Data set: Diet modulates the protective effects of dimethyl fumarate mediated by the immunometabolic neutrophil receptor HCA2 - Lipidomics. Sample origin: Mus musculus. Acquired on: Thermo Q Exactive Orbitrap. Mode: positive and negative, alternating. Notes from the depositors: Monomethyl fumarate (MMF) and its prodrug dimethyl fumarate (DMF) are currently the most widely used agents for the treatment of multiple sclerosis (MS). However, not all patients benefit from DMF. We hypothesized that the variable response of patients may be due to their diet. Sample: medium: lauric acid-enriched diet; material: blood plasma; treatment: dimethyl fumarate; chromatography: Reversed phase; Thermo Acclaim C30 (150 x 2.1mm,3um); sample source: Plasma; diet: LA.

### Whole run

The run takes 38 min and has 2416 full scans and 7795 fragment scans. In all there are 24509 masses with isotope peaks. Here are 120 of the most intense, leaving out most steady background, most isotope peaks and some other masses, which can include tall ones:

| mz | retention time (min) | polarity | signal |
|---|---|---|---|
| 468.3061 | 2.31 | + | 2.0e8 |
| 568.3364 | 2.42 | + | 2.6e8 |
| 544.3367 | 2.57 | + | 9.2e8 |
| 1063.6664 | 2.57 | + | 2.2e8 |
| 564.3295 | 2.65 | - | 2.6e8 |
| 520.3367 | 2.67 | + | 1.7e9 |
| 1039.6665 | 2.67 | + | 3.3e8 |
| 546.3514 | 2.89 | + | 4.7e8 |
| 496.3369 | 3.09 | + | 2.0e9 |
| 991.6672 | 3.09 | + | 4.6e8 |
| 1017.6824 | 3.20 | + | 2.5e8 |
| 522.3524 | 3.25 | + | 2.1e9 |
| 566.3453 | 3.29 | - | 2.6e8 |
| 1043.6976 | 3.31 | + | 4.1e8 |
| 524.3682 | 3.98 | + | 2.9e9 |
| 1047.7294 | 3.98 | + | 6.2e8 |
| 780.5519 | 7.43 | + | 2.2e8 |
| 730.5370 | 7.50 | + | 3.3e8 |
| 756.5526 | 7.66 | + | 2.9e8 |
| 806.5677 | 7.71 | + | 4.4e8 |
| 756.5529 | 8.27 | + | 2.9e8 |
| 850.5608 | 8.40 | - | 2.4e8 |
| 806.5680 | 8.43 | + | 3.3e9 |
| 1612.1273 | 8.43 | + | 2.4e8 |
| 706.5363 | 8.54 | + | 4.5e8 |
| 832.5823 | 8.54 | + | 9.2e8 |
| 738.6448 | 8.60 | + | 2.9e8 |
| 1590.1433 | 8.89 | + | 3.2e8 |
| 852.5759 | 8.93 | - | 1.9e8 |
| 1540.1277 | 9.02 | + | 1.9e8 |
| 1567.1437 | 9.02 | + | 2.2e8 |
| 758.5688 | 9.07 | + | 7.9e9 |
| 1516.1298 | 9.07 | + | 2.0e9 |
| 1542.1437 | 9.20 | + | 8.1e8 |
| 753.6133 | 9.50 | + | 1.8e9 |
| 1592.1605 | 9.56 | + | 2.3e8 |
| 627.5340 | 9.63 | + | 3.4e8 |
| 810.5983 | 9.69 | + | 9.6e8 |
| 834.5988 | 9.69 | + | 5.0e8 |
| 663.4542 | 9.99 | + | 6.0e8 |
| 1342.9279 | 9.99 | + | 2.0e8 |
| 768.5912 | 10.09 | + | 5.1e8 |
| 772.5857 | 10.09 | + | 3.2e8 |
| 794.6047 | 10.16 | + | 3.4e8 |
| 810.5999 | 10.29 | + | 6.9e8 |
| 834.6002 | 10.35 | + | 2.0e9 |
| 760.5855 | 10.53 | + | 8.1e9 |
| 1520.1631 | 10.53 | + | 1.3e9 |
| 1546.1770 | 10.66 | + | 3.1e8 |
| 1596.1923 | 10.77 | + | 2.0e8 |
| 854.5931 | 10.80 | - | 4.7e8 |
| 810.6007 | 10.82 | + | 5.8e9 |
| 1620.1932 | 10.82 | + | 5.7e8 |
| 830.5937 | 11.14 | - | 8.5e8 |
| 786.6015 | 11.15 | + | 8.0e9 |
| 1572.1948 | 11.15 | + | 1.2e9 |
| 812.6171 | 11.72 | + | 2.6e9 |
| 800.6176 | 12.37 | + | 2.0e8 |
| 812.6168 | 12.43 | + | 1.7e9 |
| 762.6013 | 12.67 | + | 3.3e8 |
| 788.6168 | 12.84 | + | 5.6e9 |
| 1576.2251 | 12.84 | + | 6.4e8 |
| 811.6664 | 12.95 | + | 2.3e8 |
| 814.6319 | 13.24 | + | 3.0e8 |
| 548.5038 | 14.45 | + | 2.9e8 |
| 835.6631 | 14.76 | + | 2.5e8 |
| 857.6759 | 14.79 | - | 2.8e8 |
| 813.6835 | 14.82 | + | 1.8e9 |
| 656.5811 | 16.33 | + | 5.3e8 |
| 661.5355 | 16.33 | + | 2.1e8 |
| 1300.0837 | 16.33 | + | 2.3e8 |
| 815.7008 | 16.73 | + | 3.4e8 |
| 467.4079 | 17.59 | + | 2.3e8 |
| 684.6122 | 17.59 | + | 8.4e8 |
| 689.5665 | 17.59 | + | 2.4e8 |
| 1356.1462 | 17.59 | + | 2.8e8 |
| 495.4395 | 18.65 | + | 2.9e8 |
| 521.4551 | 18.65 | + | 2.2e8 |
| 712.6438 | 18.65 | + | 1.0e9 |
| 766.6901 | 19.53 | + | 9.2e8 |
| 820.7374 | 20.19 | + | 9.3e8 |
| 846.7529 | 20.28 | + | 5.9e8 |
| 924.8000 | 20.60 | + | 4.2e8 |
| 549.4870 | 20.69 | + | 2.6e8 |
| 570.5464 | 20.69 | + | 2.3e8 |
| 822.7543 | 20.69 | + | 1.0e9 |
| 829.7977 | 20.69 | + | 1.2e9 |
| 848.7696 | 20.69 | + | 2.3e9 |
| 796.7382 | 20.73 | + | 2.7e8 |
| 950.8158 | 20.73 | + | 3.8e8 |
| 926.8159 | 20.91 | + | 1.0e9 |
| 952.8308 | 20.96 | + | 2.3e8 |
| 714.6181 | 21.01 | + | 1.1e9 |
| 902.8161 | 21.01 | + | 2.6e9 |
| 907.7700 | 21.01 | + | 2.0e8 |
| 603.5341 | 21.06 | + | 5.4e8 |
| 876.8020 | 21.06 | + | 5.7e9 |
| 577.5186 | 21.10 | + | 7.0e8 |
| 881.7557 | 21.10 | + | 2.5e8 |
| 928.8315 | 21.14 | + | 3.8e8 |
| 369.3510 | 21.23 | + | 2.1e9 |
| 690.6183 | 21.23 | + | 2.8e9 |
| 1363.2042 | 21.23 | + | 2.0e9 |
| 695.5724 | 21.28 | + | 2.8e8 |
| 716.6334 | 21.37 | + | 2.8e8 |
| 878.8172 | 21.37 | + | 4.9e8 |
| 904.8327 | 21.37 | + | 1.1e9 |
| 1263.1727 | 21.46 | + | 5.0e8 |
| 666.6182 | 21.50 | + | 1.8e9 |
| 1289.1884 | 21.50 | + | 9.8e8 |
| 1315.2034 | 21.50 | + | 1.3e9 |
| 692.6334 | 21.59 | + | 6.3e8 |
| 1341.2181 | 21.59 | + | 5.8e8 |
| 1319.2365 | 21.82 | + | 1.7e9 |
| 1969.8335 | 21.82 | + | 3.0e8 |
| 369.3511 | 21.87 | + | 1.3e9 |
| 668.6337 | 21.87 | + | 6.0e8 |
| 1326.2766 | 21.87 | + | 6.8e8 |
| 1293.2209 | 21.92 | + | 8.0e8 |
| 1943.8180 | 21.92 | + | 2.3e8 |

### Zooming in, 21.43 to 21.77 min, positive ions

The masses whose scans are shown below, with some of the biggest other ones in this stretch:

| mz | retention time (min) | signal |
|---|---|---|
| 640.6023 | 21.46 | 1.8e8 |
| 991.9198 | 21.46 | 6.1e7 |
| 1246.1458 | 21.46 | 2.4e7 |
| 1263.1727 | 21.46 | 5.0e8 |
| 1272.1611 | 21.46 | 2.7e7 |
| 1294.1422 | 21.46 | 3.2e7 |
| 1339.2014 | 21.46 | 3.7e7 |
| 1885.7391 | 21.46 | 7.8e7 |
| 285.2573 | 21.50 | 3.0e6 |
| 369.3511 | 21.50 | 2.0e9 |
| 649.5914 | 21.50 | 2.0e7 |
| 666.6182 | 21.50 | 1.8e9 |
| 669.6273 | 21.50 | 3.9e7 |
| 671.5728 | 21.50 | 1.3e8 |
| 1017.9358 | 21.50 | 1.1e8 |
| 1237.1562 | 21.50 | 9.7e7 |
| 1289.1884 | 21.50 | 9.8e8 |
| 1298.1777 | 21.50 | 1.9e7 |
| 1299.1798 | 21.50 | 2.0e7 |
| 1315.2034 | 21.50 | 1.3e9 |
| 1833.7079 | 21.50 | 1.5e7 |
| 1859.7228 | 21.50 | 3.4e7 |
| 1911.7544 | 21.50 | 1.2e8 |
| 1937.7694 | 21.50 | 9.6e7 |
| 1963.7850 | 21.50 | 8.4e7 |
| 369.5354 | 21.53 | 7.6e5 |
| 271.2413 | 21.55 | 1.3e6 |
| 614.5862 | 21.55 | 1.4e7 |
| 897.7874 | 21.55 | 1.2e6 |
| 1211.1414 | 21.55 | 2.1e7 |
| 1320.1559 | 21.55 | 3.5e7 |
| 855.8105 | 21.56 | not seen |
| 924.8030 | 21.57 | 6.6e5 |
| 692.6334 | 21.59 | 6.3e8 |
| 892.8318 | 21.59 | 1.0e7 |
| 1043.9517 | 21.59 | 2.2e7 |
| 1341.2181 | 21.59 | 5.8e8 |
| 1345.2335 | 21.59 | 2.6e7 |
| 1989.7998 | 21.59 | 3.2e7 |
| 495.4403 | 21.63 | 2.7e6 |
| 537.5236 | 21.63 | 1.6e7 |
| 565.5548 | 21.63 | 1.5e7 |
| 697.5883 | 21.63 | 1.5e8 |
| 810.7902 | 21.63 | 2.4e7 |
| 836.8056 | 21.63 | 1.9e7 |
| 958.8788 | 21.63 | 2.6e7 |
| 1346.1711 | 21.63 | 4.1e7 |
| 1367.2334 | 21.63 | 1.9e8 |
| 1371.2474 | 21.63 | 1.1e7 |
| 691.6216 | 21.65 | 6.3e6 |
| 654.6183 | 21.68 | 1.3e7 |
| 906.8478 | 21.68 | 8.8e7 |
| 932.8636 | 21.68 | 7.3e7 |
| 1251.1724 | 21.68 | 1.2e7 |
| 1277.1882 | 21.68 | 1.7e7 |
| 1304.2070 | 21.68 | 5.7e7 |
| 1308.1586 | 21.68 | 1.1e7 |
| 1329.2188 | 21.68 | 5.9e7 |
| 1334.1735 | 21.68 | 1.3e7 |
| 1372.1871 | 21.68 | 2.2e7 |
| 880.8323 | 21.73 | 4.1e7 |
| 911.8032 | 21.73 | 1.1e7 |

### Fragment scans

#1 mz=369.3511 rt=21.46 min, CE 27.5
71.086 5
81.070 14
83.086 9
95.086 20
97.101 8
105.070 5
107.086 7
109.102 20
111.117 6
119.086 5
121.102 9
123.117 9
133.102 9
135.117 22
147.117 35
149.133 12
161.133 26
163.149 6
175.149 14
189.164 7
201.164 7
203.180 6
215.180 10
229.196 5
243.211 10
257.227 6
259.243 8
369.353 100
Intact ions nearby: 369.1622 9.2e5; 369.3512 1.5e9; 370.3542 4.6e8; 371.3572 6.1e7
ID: Composition C27H45+; not identified further. Confidence 1.00. Likely class: Steroids and steroid derivatives.
Peak formulas, by exact mass:
  71.086 C5H11+
  81.070 C6H9+
  83.086 C6H11+
  95.086 C7H11+
  97.101 C7H13+
  105.070 C8H9+
  107.086 C8H11+
  109.102 C8H13+
  111.117 C8H15+
  119.086 C9H11+
  121.102 C9H13+
  123.117 C9H15+
  133.102 C10H13+
  135.117 C10H15+
  147.117 C11H15+
  149.133 C11H17+
  161.133 C12H17+
  163.149 C12H19+
  175.149 C13H19+
  189.164 C14H21+
  201.164 C15H21+
  203.180 C15H23+
  215.180 C16H23+
  229.196 C17H25+
  243.211 C18H27+
  257.227 C19H29+
  259.243 C19H31+
  369.353 C27H45+ precursor

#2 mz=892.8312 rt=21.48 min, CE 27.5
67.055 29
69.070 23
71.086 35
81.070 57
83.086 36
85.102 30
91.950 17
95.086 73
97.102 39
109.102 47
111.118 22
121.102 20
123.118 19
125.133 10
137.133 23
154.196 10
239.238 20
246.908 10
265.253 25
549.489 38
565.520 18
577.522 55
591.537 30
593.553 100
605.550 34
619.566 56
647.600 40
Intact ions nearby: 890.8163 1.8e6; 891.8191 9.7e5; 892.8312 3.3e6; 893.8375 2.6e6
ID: Lipid: TG 53:1 (C56H106O6, [M+NH4]+).
Peak formulas, by exact mass:
  67.055 C5H7+
  69.070 C5H9+
  71.086 C5H11+
  81.070 C6H9+
  83.086 C6H11+
  85.102 C6H13+
  95.086 C7H11+
  97.102 C7H13+
  109.102 C8H13+
  111.118 C8H15+
  121.102 C9H13+
  123.118 C9H15+
  125.133 C9H17+
  137.133 C10H17+
  239.238 C16H31O+
  265.253 C18H33O+
  549.489 C35H65O4+
  565.520 C36H69O4+
  577.522 C37H69O4+
  591.537 C38H71O4+
  593.553 C38H73O4+
  605.550 C39H73O4+
  619.566 C40H75O4+
  647.600 C42H79O4+

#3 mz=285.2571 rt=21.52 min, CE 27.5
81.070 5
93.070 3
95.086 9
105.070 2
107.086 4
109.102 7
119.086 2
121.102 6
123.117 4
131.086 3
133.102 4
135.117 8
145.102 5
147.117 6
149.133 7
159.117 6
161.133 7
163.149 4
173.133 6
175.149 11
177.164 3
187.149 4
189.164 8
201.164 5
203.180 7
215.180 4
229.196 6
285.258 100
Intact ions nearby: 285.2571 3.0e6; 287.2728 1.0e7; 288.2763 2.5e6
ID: [M+H-2H2O]+ of C21H36O2; best candidate, uncertain: pregnanediol, CC(O)C1CCC2C3CCC4CC(O)CCC4(C)C3CCC12C. Confidence 0.52.
Candidates for C21H36O2 [M+H-2H2O]+, with the chance of each:
  pregnanediol, CC(O)C1CCC2C3CCC4CC(O)CCC4(C)C3CCC12C (0.52)
  other (0.48)
Peak formulas, by exact mass:
  81.070 C6H9+
  93.070 C7H9+
  95.086 C7H11+
  105.070 C8H9+
  107.086 C8H11+
  109.102 C8H13+
  119.086 C9H11+
  121.102 C9H13+
  123.117 C9H15+
  131.086 C10H11+
  133.102 C10H13+
  135.117 C10H15+
  145.102 C11H13+
  147.117 C11H15+
  149.133 C11H17+
  159.117 C12H15+
  161.133 C12H17+
  163.149 C12H19+
  173.133 C13H17+
  175.149 C13H19+
  177.164 C13H21+
  187.149 C14H19+
  189.164 C14H21+
  201.164 C15H21+
  203.180 C15H23+
  215.180 C16H23+
  229.196 C17H25+
  285.258 C21H33+ precursor

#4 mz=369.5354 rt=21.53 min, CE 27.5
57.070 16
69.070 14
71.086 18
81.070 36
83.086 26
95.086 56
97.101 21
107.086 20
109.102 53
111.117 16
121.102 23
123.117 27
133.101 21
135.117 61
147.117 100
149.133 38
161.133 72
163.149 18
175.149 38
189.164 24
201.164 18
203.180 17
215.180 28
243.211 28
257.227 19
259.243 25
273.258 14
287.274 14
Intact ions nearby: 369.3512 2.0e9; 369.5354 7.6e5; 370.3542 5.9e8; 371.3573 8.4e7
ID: Low-mass fragments fit 163.149 C12H19+, 161.133 C12H17+, 149.133 C11H17+, 147.117 C11H15+, 135.117 C10H15+, 133.101 C10H13+, 123.117 C9H15+, 121.102 C9H13+, 111.117 C8H15+, 109.102 C8H13+, 107.086 C8H11+, 97.101 C7H13+, 95.086 C7H11+, 83.086 C6H11+, 81.070 C6H9+, 71.086 C5H11+, 69.070 C5H9+, 57.070 C4H9+. The spectrum may be mixed.

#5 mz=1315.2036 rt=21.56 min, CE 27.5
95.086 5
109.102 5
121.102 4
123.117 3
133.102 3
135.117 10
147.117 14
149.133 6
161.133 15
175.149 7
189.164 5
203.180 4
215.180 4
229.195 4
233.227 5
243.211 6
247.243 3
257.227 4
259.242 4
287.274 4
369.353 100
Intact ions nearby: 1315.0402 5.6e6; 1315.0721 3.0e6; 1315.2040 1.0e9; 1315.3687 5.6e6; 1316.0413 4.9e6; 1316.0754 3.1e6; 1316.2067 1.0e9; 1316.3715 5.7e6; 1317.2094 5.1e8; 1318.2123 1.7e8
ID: [2M+NH4]+ of CE 18:2, C45H76O2. Another ion of the same compound would help confirm this. Confidence 0.91.
Peak formulas, by exact mass:
  95.086 C7H11+
  109.102 C8H13+
  121.102 C9H13+
  135.117 C10H15+
  147.117 C11H15+
  149.133 C11H17+
  161.133 C12H17+
  175.149 C13H19+
  189.164 C14H21+
  203.180 C15H23+
  233.227 C17H29+
  243.211 C18H27+
  259.242 C19H31+
  287.274 C21H35+
  369.353 C27H45+

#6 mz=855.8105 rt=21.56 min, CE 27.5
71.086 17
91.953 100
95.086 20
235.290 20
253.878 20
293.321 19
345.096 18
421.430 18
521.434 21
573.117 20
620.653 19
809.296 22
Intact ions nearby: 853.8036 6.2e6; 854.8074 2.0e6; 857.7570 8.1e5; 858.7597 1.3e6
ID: Ion formula probably C52H107N2O6+. Another ion of the same compound would help confirm this. Much of the strong signal is not assigned to this ion.

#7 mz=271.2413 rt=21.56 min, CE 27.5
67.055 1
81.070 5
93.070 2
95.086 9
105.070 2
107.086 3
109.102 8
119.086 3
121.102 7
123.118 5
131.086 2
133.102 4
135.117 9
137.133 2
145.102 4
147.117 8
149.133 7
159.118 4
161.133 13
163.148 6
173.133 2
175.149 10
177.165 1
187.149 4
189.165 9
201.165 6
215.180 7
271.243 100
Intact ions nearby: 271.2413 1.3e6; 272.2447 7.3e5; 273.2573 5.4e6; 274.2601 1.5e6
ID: Precursor loses C4H8 to 215.180. Low-mass fragments fit 173.133 C13H17+, 161.133 C12H17+, 159.118 C12H15+, 149.133 C11H17+, 147.117 C11H15+, 145.102 C11H13+, 137.133 C10H17+, 135.117 C10H15+, 133.102 C10H13+, 131.086 C10H11+, 123.118 C9H15+, 121.102 C9H13+, 119.086 C9H11+, 109.102 C8H13+, 107.086 C8H11+, 105.070 C8H9+, 95.086 C7H11+, 93.070 C7H9+, 81.070 C6H9+, 67.055 C5H7+.

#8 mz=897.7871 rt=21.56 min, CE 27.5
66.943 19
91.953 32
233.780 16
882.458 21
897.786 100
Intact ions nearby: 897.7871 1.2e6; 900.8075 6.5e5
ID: Appears at about the same time as scan 2, and together they fit one molecule, C56H106O6, as [M+NH4]+ there and [M+Na]+ here. That would make the ion C56H106NaO6+.

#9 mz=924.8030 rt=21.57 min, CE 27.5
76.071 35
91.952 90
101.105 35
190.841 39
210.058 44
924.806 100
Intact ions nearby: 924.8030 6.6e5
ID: Ion formula probably C59H106NO6+. This scan alone may not settle the call. Much of the strong signal is not assigned to this ion.

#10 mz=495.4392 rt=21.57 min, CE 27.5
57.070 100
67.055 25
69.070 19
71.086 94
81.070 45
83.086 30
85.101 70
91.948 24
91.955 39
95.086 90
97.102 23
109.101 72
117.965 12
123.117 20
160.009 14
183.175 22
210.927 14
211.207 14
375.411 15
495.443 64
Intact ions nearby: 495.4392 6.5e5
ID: Ion formula probably C31H59O4+.
Peak formulas, by exact mass:
  57.070 C4H9+
  67.055 C5H7+
  69.070 C5H9+
  71.086 C5H11+
  81.070 C6H9+
  83.086 C6H11+
  85.101 C6H13+
  95.086 C7H11+
  97.102 C7H13+
  109.101 C8H13+
  123.117 C9H15+
  183.175 C12H23O+
  211.207 C14H27O+
  495.443 C31H59O4+ precursor

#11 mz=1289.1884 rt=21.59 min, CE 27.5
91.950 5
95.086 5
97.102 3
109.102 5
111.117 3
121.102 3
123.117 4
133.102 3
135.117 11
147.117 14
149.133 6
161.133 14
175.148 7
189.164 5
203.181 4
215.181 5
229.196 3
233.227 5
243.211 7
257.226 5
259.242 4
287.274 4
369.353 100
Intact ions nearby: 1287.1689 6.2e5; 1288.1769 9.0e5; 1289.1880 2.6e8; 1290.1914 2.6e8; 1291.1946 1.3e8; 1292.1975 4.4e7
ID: Low-mass fragments fit 161.133 C12H17+, 149.133 C11H17+, 147.117 C11H15+, 135.117 C10H15+, 109.102 C8H13+, 95.086 C7H11+.

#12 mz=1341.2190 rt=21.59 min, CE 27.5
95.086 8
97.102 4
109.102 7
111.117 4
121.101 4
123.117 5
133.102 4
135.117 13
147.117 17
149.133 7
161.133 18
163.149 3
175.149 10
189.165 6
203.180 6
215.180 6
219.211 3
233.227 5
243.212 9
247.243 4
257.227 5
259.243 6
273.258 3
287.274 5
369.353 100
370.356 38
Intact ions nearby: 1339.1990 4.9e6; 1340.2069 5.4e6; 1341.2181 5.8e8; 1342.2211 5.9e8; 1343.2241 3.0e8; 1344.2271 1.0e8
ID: Low-mass fragments fit 161.133 C12H17+, 149.133 C11H17+, 147.117 C11H15+, 135.117 C10H15+, 109.102 C8H13+, 95.086 C7H11+.

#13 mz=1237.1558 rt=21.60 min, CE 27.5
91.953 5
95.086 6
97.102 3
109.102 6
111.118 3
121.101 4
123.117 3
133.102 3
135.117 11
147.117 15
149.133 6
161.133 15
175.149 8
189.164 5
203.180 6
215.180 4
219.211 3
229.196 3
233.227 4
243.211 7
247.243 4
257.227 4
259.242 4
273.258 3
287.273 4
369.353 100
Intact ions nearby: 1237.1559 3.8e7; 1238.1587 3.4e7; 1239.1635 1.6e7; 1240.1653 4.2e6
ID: Low-mass fragments fit 161.133 C12H17+, 149.133 C11H17+, 147.117 C11H15+, 135.117 C10H15+, 109.102 C8H13+, 95.086 C7H11+.

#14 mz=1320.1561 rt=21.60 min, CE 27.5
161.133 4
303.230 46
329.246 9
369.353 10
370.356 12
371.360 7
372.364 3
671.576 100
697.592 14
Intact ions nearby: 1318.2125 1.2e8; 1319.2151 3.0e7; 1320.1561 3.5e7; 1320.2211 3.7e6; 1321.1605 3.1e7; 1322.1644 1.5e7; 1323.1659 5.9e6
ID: Appears at about the same time as scan 5, and together they fit one molecule, C45H76O2, as [2M+NH4]+ there and [2M+Na]+ here. The ion is then C90H152NaO4+.

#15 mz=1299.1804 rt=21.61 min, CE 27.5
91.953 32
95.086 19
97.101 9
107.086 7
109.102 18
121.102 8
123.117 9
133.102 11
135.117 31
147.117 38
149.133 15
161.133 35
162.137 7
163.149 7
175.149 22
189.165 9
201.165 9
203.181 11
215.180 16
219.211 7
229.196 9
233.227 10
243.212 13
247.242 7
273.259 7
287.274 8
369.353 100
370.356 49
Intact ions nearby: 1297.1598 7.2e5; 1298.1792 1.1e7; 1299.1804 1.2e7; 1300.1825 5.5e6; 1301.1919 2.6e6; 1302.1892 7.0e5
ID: Low-mass fragments fit 163.149 C12H19+, 161.133 C12H17+, 149.133 C11H17+, 147.117 C11H15+, 135.117 C10H15+, 133.102 C10H13+, 123.117 C9H15+, 121.102 C9H13+, 109.102 C8H13+, 107.086 C8H11+, 97.101 C7H13+, 95.086 C7H11+.

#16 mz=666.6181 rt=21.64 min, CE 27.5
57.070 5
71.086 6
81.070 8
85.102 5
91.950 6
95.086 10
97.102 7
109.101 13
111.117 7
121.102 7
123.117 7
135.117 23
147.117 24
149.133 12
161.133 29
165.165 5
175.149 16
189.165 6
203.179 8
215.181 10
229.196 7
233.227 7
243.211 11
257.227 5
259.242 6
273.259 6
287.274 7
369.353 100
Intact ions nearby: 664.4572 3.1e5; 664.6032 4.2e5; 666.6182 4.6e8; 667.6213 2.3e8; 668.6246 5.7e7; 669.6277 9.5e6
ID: Comes out with scan 5, and together they fit one molecule, C45H76O2, as [2M+NH4]+ there and [M+NH4]+ here. cholesteryl ester; CE 18:2; C45H76O2; [M+NH4]+. The chain is known only by its carbons and double bonds.
Peak formulas, by exact mass:
  57.070 C4H9+
  71.086 C5H11+
  81.070 C6H9+
  85.102 C6H13+
  95.086 C7H11+
  97.102 C7H13+
  109.101 C8H13+
  111.117 C8H15+
  121.102 C9H13+
  123.117 C9H15+
  135.117 C10H15+
  147.117 C11H15+
  149.133 C11H17+
  161.133 C12H17+
  165.165 C12H21+
  175.149 C13H19+
  189.165 C14H21+
  203.179 C15H23+
  215.181 C16H23+
  229.196 C17H25+
  233.227 C17H29+
  243.211 C18H27+
  257.227 C19H29+
  259.242 C19H31+
  273.259 C20H33+
  287.274 C21H35+
  369.353 C27H45+

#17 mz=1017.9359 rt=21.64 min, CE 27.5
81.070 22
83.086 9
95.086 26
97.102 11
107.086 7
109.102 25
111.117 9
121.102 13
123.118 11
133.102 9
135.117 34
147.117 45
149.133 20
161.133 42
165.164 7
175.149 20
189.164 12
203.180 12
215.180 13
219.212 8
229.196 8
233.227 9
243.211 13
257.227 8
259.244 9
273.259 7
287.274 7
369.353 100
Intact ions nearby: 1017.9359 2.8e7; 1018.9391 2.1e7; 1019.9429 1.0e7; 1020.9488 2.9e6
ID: Low-mass fragments fit 165.164 C12H21+, 161.133 C12H17+, 149.133 C11H17+, 147.117 C11H15+, 135.117 C10H15+, 133.102 C10H13+, 123.118 C9H15+, 121.102 C9H13+, 111.117 C8H15+, 109.102 C8H13+, 107.086 C8H11+, 97.102 C7H13+, 95.086 C7H11+, 83.086 C6H11+, 81.070 C6H9+.

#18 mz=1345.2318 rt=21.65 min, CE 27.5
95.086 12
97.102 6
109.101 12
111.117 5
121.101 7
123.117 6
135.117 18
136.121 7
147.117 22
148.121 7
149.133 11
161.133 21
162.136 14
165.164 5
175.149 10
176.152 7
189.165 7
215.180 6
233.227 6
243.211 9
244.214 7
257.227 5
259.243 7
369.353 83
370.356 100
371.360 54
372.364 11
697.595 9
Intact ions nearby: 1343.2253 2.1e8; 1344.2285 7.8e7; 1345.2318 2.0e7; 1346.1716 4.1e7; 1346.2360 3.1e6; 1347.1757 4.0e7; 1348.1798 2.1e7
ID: Low-mass fragments fit 165.164 C12H21+, 161.133 C12H17+, 149.133 C11H17+, 147.117 C11H15+, 135.117 C10H15+, 123.117 C9H15+, 121.101 C9H13+, 111.117 C8H15+, 109.101 C8H13+, 97.102 C7H13+, 95.086 C7H11+.

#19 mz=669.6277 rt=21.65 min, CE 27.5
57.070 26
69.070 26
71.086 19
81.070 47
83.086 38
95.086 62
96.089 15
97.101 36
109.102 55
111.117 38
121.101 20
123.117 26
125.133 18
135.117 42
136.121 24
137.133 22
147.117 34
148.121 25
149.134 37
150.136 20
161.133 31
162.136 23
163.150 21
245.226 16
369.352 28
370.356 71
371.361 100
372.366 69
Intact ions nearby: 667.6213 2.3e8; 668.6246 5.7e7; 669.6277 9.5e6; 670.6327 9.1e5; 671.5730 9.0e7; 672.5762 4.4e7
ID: Low-mass fragments fit 163.150 C12H19+, 161.133 C12H17+, 149.134 C11H17+, 147.117 C11H15+, 137.133 C10H17+, 135.117 C10H15+, 125.133 C9H17+, 123.117 C9H15+, 121.101 C9H13+, 111.117 C8H15+, 109.102 C8H13+, 97.101 C7H13+, 95.086 C7H11+, 83.086 C6H11+, 81.070 C6H9+, 71.086 C5H11+, 69.070 C5H9+, 57.070 C4H9+.

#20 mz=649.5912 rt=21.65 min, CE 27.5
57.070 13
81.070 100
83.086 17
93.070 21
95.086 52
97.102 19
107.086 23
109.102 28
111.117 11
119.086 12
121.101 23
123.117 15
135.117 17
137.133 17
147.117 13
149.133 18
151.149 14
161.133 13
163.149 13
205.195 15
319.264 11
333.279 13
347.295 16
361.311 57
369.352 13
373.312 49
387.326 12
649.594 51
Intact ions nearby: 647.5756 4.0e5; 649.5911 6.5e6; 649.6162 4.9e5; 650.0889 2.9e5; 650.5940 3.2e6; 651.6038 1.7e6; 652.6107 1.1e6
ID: A weak lead: CE 18:2, C45H76O2, [M+H]+. Confidence 0.53.
Peak formulas, by exact mass:
  57.070 C4H9+
  81.070 C6H9+
  83.086 C6H11+
  93.070 C7H9+
  95.086 C7H11+
  97.102 C7H13+
  107.086 C8H11+
  109.102 C8H13+
  111.117 C8H15+
  119.086 C9H11+
  121.101 C9H13+
  123.117 C9H15+
  135.117 C10H15+
  137.133 C10H17+
  147.117 C11H15+
  149.133 C11H17+
  151.149 C11H19+
  161.133 C12H17+
  163.149 C12H19+
  205.195 C15H25+
  319.264 C21H35O2+
  333.279 C22H37O2+
  347.295 C23H39O2+
  361.311 C24H41O2+
  369.352 C27H45+
  373.312 C25H41O2+
  387.326 C26H43O2+
  649.594 C45H77O2+ precursor

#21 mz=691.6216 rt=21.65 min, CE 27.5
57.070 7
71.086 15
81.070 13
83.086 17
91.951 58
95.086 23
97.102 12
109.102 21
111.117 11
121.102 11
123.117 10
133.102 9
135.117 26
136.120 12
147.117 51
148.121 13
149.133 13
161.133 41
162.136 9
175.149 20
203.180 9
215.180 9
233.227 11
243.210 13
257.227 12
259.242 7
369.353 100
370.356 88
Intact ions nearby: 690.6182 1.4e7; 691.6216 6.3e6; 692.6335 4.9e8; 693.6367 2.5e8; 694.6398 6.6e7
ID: Probably CE 20:4, C47H76O2, as [M+NH4]+. The selected precursor is its M+1 isotope peak. Confidence 0.86.

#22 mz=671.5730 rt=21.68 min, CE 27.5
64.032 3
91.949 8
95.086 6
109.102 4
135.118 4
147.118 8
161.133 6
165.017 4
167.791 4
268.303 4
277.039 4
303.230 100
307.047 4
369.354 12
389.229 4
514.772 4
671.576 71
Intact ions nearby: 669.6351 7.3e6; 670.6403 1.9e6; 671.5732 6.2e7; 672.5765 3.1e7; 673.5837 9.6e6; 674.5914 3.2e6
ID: Elutes with scan 20, and together they fit one molecule, C45H76O2, as [M+H]+ there and [M+Na]+ here. A weak lead: CE 18:2, C45H76O2, [M+Na]+. Confidence 0.56.
Peak formulas, by exact mass:
  95.086 C7H11+
  109.102 C8H13+
  147.118 C11H15+
  161.133 C12H17+
  369.354 C27H45+
  671.576 C45H76NaO2+ precursor

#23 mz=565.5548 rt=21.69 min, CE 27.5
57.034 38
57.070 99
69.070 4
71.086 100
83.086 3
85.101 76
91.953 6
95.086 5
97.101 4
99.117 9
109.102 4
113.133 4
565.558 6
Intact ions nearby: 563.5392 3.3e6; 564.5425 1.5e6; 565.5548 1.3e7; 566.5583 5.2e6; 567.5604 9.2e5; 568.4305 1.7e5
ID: Candidate ion formulas, none certain: C37H73O3+, score 0.90. Top candidate: [M+H]+ of C37H72O3. If C37H73O3+: peaks explained: 99.117 C7H15+, 97.101 C7H13+, 95.086 C7H11+, 85.101 C6H13+, 71.086 C5H11+, 57.070 C4H9+, 57.034 C3H5O+.

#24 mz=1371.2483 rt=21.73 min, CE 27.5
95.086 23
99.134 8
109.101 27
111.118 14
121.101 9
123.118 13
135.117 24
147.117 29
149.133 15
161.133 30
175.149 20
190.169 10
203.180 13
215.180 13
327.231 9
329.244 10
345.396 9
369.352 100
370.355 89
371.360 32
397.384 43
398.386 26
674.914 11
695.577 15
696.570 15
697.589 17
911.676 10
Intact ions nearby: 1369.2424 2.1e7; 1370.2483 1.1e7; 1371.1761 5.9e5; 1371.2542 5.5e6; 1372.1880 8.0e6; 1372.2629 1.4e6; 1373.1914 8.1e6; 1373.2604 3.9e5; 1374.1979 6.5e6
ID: Low-mass fragments fit 161.133 C12H17+, 149.133 C11H17+, 147.117 C11H15+, 135.117 C10H15+, 123.118 C9H15+, 121.101 C9H13+, 111.118 C8H15+, 109.101 C8H13+, 95.086 C7H11+.

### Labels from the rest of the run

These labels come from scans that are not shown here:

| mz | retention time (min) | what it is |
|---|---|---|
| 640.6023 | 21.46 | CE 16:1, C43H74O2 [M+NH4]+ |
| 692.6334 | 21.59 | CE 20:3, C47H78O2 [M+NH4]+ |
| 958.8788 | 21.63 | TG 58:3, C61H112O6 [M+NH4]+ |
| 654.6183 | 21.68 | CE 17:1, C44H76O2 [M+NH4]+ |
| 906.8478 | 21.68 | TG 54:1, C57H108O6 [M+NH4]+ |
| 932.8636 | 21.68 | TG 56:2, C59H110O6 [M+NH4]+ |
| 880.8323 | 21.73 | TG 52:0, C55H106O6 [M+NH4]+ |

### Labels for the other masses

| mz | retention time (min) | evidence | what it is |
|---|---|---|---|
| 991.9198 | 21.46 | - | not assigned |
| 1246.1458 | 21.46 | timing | probably [2M+H]+ of the molecule that gives 640.6023 (CE 16:1) |
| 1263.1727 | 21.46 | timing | probably [2M+NH4]+ of the molecule that gives 640.6023 (CE 16:1) |
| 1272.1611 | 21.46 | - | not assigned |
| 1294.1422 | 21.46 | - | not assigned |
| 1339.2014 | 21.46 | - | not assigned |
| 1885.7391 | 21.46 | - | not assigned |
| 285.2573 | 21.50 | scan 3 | tentatively pregnanediol, C21H36O2 [M+H-2H2O]+ |
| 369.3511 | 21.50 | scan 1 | C27H45+ |
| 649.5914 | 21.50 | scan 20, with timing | probably [M+H]+ of the molecule that gives 666.6182 (CE 18:2) |
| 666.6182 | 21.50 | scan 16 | CE 18:2, C45H76O2 [M+NH4]+ |
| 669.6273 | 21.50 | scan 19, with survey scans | probably an isotope peak of 666.6182 |
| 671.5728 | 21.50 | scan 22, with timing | probably [M+Na]+ of the molecule that gives 666.6182 (CE 18:2) |
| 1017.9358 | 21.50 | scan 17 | not assigned |
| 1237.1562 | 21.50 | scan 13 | not assigned |
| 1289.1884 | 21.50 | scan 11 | not assigned |
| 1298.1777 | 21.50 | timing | probably [2M+H]+ of the molecule that gives 666.6182 (CE 18:2) |
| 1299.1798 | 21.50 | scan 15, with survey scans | probably an isotope peak of 1298.1777 |
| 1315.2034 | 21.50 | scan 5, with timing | probably [2M+NH4]+ of the molecule that gives 666.6182 (CE 18:2) |
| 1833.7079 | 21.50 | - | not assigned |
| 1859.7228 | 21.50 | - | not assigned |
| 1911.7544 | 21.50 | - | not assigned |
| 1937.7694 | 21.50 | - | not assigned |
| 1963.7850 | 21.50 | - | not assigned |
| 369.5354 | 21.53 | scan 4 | not assigned |
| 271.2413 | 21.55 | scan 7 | not assigned |
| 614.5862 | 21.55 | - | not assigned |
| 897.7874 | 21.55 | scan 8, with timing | probably [M+Na]+ of the molecule that gives 892.8318 (TG 53:1) |
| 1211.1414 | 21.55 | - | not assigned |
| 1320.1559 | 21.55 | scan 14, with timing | probably [2M+Na]+ of the molecule that gives 666.6182 (CE 18:2) |
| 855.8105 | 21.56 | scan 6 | tentatively C52H107N2O6+ (the spectrum may be mixed) (not in the survey scan, so doubtful) |
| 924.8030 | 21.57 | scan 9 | tentatively C59H106NO6+ (the spectrum may be mixed) |
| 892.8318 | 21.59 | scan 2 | TG 53:1, C56H106O6 [M+NH4]+ |
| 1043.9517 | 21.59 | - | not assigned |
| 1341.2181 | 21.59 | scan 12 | not assigned |
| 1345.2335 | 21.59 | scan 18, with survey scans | probably an isotope peak of 1341.2181 |
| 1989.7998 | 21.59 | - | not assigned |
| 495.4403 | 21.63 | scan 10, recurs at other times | tentatively C31H59O4+ (perhaps background, or a peak's tail) |
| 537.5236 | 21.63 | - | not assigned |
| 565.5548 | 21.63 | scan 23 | not assigned |
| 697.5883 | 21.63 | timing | probably [M+Na]+ of the molecule that gives 692.6334 (CE 20:3) |
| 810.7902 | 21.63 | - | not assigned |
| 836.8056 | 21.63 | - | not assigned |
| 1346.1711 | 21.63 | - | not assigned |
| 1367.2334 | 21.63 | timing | probably [2M+NH4]+ of the molecule that gives 692.6334 (CE 20:3) |
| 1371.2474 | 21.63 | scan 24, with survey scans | probably an isotope peak of 1367.2334 |
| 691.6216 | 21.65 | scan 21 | perhaps an isotope peak of C47H80NO2+ |
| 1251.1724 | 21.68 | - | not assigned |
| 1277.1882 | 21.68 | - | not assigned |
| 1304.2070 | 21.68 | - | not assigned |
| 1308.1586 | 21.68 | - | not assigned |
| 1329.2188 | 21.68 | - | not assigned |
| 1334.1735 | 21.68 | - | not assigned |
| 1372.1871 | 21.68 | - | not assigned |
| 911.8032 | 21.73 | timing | probably [M+Na]+ of the molecule that gives 906.8478 (TG 54:1) |

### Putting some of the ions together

- At 21.46 min, 3 masses probably come from one molecule, CE 16:1 (C43H74O2): 640.6023 [M+NH4]+, 1246.1458 [2M+H]+ and 1263.1727 [2M+NH4]+.
- At 21.50 min, 6 masses probably come from one molecule, CE 18:2 (C45H76O2): 666.6182 [M+NH4]+, 649.5914 [M+H]+, 671.5728 [M+Na]+, 1298.1777 [2M+H]+, 1320.1559 [2M+Na]+ and 1315.2034 [2M+NH4]+.
- At 21.59 min, 2 masses probably come from one molecule, TG 53:1 (C56H106O6): 892.8318 [M+NH4]+ and 897.7874 [M+Na]+.
- At 21.59 min, 3 masses probably come from one molecule, CE 20:3 (C47H78O2): 692.6334 [M+NH4]+, 697.5883 [M+Na]+ and 1367.2334 [2M+NH4]+.
- At 21.68 min, 2 masses probably come from one molecule, TG 54:1 (C57H108O6): 906.8478 [M+NH4]+ and 911.8032 [M+Na]+.